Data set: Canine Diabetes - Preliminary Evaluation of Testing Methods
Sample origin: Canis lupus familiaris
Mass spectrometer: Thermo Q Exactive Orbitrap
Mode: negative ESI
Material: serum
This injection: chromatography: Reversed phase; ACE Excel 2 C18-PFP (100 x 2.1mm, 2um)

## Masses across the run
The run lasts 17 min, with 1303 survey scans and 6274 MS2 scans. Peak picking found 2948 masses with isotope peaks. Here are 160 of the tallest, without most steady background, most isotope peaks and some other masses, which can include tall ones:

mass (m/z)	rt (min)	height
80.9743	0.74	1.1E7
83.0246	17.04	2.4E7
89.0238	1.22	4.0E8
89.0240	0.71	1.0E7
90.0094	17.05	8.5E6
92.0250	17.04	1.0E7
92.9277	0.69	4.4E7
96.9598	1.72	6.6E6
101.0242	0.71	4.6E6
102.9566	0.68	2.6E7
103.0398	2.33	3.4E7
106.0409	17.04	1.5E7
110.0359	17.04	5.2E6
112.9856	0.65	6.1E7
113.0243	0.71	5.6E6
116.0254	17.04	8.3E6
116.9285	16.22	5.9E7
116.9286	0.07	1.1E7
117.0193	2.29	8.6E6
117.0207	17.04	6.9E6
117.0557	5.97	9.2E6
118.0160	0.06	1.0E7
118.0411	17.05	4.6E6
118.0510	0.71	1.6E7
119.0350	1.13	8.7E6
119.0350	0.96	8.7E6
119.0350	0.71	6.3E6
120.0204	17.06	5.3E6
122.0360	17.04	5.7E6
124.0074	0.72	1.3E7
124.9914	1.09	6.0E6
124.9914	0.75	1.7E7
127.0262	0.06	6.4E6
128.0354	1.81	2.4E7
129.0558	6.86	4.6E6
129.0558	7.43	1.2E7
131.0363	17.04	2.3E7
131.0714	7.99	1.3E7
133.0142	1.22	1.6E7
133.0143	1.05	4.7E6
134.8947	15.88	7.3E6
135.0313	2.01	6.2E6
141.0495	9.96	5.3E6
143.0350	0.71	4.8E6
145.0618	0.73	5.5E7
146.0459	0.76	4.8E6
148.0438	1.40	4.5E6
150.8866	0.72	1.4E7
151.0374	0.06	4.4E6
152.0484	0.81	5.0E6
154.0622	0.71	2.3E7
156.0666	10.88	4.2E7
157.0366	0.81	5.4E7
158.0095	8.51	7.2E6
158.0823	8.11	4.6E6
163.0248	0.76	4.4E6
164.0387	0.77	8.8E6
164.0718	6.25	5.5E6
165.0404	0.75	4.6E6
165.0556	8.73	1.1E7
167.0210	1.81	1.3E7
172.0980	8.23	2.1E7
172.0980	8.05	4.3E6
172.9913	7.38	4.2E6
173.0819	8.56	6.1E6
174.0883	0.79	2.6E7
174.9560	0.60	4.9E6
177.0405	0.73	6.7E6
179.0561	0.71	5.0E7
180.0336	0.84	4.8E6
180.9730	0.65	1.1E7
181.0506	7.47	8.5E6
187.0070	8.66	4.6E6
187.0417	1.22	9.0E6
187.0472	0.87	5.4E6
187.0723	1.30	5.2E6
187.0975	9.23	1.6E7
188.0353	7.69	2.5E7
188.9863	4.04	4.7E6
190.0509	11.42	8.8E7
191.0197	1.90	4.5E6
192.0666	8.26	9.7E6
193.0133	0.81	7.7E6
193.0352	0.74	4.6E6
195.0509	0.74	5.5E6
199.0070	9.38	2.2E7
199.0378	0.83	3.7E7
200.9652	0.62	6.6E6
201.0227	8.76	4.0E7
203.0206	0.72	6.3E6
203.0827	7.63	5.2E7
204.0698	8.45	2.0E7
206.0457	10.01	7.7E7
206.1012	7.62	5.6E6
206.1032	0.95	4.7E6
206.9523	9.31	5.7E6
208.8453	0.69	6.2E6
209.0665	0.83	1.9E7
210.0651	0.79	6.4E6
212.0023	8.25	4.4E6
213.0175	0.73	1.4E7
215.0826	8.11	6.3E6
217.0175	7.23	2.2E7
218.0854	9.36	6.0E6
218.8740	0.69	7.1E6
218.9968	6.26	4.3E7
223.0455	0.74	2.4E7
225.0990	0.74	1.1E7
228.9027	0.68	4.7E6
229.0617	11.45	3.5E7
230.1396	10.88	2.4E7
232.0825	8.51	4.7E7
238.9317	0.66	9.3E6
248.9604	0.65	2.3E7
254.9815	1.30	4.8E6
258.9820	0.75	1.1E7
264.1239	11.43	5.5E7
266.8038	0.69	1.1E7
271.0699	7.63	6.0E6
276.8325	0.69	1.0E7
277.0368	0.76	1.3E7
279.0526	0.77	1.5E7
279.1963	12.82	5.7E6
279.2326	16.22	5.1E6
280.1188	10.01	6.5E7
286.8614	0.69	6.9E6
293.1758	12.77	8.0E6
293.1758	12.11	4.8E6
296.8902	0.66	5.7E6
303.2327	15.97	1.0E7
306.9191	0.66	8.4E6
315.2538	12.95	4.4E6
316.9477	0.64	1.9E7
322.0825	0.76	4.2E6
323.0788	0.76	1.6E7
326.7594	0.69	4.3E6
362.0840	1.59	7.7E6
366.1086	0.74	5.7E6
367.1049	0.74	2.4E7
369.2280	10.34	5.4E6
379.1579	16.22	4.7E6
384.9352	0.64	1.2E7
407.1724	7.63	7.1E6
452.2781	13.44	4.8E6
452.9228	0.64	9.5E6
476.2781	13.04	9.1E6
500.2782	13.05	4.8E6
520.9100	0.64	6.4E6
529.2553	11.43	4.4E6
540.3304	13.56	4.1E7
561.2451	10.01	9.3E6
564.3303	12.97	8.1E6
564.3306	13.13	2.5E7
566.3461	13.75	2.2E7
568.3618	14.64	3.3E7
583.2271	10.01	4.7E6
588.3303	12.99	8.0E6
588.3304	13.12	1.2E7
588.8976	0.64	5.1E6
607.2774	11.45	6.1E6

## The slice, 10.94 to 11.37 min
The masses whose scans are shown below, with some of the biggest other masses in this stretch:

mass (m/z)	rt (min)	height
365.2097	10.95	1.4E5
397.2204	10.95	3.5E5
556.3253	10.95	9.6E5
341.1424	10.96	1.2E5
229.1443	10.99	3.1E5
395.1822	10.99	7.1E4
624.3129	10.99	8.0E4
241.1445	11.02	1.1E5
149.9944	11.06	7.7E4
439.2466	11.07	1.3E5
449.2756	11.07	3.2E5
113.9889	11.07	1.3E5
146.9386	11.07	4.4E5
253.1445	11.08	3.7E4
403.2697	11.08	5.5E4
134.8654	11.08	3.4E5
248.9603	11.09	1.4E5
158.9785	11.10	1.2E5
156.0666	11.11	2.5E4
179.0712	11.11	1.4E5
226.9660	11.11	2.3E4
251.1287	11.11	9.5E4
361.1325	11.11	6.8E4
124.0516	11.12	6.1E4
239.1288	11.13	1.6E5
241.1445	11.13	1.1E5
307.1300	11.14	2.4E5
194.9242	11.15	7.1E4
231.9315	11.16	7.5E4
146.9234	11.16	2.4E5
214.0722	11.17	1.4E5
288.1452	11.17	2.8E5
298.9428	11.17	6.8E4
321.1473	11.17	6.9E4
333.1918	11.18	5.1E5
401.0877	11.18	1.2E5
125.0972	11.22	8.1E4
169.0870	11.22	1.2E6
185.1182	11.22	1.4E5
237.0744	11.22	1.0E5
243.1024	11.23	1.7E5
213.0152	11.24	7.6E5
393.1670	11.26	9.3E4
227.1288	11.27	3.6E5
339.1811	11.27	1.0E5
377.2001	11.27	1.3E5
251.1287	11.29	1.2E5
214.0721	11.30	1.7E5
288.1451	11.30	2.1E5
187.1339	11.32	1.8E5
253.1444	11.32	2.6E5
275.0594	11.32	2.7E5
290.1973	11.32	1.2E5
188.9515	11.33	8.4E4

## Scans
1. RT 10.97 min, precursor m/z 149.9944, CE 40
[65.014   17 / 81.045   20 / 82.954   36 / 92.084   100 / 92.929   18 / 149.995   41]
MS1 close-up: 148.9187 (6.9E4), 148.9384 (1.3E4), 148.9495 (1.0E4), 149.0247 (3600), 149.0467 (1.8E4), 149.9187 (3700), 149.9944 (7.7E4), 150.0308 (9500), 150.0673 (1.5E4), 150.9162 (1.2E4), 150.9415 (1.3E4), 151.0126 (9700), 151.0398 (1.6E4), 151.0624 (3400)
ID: Likely inorganic or metal-containing ion. A better scan would help confirm this. Confidence 0.78.

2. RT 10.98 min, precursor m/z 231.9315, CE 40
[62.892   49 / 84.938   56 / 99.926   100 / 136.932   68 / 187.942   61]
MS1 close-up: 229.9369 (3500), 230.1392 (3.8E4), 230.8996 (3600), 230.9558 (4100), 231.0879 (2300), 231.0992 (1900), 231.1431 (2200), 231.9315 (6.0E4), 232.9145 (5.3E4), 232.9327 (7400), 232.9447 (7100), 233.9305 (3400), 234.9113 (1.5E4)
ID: Likely inorganic or metal-containing ion. Confidence 0.65.

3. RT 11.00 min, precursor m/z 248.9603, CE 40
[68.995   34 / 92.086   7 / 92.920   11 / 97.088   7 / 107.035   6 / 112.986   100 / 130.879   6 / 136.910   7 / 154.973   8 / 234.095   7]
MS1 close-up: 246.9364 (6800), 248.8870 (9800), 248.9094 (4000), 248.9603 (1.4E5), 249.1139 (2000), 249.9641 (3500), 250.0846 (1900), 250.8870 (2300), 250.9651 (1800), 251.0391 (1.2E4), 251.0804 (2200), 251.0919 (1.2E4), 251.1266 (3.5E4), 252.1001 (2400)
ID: Likely inorganic or metal-containing ion. Confidence 0.80.

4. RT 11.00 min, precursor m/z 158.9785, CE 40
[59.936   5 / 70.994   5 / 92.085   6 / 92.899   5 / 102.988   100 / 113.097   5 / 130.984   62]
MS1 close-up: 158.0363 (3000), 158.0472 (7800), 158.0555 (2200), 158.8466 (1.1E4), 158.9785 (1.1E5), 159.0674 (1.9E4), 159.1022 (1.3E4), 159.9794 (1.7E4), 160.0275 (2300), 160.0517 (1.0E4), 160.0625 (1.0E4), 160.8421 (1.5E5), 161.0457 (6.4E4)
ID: Losses from the precursor: CO to 130.984. No confident formula. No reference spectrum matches.

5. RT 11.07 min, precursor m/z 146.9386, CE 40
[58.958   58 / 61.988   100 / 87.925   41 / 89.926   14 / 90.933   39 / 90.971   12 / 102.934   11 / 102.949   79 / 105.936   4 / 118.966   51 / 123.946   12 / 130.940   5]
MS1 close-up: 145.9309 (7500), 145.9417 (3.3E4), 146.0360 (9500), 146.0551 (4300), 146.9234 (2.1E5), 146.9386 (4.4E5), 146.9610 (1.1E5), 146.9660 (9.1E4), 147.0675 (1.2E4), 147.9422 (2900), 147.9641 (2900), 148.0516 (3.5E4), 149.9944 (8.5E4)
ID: Likely inorganic or metal-containing ion. Confidence 0.80.

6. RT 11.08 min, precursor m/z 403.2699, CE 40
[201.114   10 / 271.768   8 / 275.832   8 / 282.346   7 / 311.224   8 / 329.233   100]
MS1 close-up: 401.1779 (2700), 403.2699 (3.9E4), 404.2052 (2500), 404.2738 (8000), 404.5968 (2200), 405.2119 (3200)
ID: The ion is C21H39O7-. Confidence 0.99. Likely class: Fatty Acyls.
Peak formulas, by exact mass:
201.114 = C10H17O4-
329.233 = C18H33O5- (loss of C3H6O2)

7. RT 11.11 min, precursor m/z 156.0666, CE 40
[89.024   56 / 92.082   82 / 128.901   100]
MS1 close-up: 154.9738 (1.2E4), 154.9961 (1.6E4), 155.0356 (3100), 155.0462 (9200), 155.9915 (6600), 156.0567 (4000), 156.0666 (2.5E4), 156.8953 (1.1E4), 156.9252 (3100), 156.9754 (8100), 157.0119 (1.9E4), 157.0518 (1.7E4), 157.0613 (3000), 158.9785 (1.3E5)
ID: Ion formula probably C7H10NO3-. Some main peaks are unassigned, so the spectrum may be mixed.

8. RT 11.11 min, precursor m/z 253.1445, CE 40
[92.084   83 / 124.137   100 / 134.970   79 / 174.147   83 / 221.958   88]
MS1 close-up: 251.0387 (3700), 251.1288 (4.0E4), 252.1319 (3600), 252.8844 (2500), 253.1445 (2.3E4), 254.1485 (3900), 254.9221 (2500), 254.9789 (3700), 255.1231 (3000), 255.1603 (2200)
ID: Ion formula probably C14H21O4-. Some main peaks are unassigned, so the spectrum may be mixed.

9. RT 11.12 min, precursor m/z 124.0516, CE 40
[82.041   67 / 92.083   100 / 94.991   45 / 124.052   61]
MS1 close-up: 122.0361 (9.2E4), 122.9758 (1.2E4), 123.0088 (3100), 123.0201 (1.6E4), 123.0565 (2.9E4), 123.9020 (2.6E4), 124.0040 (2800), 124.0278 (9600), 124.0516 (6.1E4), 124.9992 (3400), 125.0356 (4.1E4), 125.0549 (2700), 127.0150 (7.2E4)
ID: The ion is C5H6N3O-. A better scan would help confirm this.

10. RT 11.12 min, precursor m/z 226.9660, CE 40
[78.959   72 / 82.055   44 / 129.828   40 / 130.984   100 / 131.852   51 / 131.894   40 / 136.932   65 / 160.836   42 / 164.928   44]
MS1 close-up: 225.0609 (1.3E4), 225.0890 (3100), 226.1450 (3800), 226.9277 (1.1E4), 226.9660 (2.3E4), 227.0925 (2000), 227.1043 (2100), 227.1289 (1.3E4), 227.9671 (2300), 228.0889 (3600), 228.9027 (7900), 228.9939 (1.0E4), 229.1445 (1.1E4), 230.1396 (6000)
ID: Likely inorganic or metal-containing ion. Confidence 0.65. The spectrum may be mixed.

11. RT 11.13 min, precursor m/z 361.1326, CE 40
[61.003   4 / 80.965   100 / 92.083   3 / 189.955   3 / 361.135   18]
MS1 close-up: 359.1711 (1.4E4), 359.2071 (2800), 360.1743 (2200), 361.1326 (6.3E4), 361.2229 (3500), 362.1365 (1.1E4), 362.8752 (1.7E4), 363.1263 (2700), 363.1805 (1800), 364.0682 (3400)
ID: C16H26O7S, seen as [M-H]-; assigned to Dicyclohexyl sulfosuccinate, O=C(CC(C(=O)OC1CCCCC1)S(=O)(=O)O)OC1CCCCC1. Confidence 0.90. Likely class: Fatty Acyls.
Peak formulas, by exact mass:
80.965 = HO3S-
361.135 = C16H25O7S- (precursor)
Chance of each structure for C16H26O7S [M-H]-:
Dicyclohexyl sulfosuccinate, O=C(CC(C(=O)OC1CCCCC1)S(=O)(=O)O)OC1CCCCC1 90%
something else 10%

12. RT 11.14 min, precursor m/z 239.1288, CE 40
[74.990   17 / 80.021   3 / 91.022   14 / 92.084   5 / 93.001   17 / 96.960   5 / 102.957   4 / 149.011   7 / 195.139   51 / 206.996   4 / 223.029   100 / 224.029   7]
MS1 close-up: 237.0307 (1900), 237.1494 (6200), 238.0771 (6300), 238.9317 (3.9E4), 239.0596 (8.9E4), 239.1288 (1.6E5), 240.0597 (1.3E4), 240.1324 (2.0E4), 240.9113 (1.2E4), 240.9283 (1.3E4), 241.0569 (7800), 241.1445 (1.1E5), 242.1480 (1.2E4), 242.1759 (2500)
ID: Ion formula probably C13H19O4-. The call may need more than this one scan. Some main peaks are unassigned, so the spectrum may be mixed.

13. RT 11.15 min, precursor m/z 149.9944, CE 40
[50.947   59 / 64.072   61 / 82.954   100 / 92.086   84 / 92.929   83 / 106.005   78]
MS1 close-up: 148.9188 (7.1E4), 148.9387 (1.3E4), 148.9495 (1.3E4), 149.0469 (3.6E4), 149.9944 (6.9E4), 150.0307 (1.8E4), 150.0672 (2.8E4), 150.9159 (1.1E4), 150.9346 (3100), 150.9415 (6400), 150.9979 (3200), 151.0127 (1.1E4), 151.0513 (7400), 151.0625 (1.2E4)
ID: Likely inorganic or metal-containing ion. Confidence 0.80.

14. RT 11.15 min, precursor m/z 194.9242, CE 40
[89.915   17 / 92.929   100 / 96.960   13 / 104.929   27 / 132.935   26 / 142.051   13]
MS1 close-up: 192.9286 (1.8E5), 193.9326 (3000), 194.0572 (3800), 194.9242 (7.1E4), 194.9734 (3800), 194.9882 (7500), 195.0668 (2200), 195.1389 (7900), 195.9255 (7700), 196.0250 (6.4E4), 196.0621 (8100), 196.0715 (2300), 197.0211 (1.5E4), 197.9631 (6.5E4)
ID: Likely inorganic or metal-containing ion. Confidence 0.80.

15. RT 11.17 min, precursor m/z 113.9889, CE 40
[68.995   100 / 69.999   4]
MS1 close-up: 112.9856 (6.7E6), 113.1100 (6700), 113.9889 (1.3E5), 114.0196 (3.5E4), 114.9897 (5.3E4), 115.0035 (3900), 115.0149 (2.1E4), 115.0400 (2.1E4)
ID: [M-H]- of C2HF3O2, probably Trifluoroacetic acid, O=C(O)C(F)(F)F. What was isolated is the M+1 isotope of that ion. Confidence 0.77.

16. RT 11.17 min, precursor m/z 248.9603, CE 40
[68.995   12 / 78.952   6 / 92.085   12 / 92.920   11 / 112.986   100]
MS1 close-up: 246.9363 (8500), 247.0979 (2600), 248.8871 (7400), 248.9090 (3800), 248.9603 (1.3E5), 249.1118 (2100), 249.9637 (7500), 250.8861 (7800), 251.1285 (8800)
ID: Likely inorganic or metal-containing ion. Confidence 0.80.

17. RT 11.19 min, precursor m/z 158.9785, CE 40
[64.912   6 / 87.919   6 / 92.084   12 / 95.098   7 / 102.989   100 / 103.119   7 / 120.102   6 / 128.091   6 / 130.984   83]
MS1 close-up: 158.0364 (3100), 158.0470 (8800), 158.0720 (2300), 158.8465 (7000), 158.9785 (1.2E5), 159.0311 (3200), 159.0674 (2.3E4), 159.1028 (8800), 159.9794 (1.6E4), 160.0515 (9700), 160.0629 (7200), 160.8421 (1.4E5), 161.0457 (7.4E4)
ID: Likely magnesium adduct ion: MgC3H3O6-. A better scan would help confirm this. Confidence 0.84.

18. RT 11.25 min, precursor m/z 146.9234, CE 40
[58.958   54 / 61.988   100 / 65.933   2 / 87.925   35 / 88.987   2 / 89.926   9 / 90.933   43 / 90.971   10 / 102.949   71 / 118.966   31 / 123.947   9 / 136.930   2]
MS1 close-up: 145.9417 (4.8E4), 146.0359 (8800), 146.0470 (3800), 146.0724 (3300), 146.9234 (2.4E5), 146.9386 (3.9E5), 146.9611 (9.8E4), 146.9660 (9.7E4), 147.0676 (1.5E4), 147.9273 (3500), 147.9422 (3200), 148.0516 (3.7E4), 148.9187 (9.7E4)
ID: Likely inorganic or metal-containing ion. Confidence 0.80. The spectrum may be mixed.

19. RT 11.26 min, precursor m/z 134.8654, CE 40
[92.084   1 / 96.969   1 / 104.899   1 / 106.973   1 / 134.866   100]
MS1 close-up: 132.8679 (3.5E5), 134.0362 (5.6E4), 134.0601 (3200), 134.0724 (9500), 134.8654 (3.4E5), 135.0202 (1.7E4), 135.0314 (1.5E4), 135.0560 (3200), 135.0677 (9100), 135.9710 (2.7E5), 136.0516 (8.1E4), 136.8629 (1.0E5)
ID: Likely inorganic or metal-containing ion. Confidence 0.65.

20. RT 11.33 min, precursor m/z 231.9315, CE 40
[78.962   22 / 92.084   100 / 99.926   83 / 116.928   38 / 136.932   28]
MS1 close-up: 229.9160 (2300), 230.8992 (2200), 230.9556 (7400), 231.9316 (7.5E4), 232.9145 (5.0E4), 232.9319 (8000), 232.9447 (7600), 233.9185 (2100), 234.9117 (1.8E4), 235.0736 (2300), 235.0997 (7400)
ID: Likely inorganic or metal-containing ion. Confidence 0.65.

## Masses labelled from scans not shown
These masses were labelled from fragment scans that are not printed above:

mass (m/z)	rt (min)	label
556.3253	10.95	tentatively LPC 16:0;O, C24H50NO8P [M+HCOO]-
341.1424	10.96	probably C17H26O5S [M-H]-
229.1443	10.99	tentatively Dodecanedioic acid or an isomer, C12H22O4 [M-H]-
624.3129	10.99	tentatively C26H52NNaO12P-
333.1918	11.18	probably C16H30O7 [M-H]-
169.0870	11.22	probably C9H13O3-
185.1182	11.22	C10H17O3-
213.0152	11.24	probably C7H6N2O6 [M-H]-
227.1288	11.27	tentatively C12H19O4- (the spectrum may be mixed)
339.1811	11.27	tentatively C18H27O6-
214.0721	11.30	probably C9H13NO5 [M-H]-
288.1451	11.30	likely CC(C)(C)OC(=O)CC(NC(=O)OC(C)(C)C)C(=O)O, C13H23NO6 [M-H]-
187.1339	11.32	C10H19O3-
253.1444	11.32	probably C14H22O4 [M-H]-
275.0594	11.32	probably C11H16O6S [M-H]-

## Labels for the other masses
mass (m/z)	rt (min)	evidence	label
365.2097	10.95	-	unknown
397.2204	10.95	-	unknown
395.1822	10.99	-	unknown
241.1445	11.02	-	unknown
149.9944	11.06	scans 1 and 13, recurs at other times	probably an inorganic or metal-containing ion (perhaps background, or a peak's tail)
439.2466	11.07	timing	probably [M+Cl]- of the molecule that gives 403.2697 (C21H40O7)
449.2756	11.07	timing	probably [M+HCOO]- of the molecule that gives 403.2697 (C21H40O7)
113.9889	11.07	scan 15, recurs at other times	perhaps an isotope peak of C2F3O2- (perhaps background, or a peak's tail)
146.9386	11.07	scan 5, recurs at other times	probably an inorganic or metal-containing ion (perhaps background, or a peak's tail)
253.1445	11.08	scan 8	tentatively C14H21O4- (the spectrum may be mixed)
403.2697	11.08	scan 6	C21H39O7-, which with 449.2756 and 439.2466 fits [M-H]- of C21H40O7
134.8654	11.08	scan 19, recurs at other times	probably an inorganic or metal-containing ion (perhaps background, or a peak's tail)
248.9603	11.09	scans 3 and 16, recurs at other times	probably an inorganic or metal-containing ion (perhaps background, or a peak's tail)
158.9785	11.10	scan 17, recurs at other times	probably a magnesium adduct ion (perhaps background, or a peak's tail)
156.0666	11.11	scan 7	tentatively C7H10NO3- (the spectrum may be mixed)
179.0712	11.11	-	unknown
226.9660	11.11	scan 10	probably an inorganic or metal-containing ion
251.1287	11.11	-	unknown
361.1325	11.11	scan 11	Dicyclohexyl sulfosuccinate, C16H26O7S [M-H]-, usually a lab contaminant
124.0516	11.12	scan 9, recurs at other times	probably C5H6N3O- (perhaps background, or a peak's tail)
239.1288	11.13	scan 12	tentatively C13H19O4- (the spectrum may be mixed)
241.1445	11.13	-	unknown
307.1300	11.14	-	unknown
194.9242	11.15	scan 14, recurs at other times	probably an inorganic or metal-containing ion (perhaps background, or a peak's tail)
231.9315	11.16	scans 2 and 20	probably an inorganic or metal-containing ion
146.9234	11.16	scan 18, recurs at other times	probably an inorganic or metal-containing ion (perhaps background, or a peak's tail)
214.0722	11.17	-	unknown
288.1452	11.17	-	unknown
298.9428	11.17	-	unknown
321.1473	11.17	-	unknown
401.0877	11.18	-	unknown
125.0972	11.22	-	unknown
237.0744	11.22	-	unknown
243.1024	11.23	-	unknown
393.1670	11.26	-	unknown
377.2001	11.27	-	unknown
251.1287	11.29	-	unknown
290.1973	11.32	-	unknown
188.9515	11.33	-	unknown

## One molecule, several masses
- At 11.08 min, 3 masses probably come from one molecule, C21H40O7: 403.2697 [M-H]-, 449.2756 [M+HCOO]- and 439.2466 [M+Cl]-.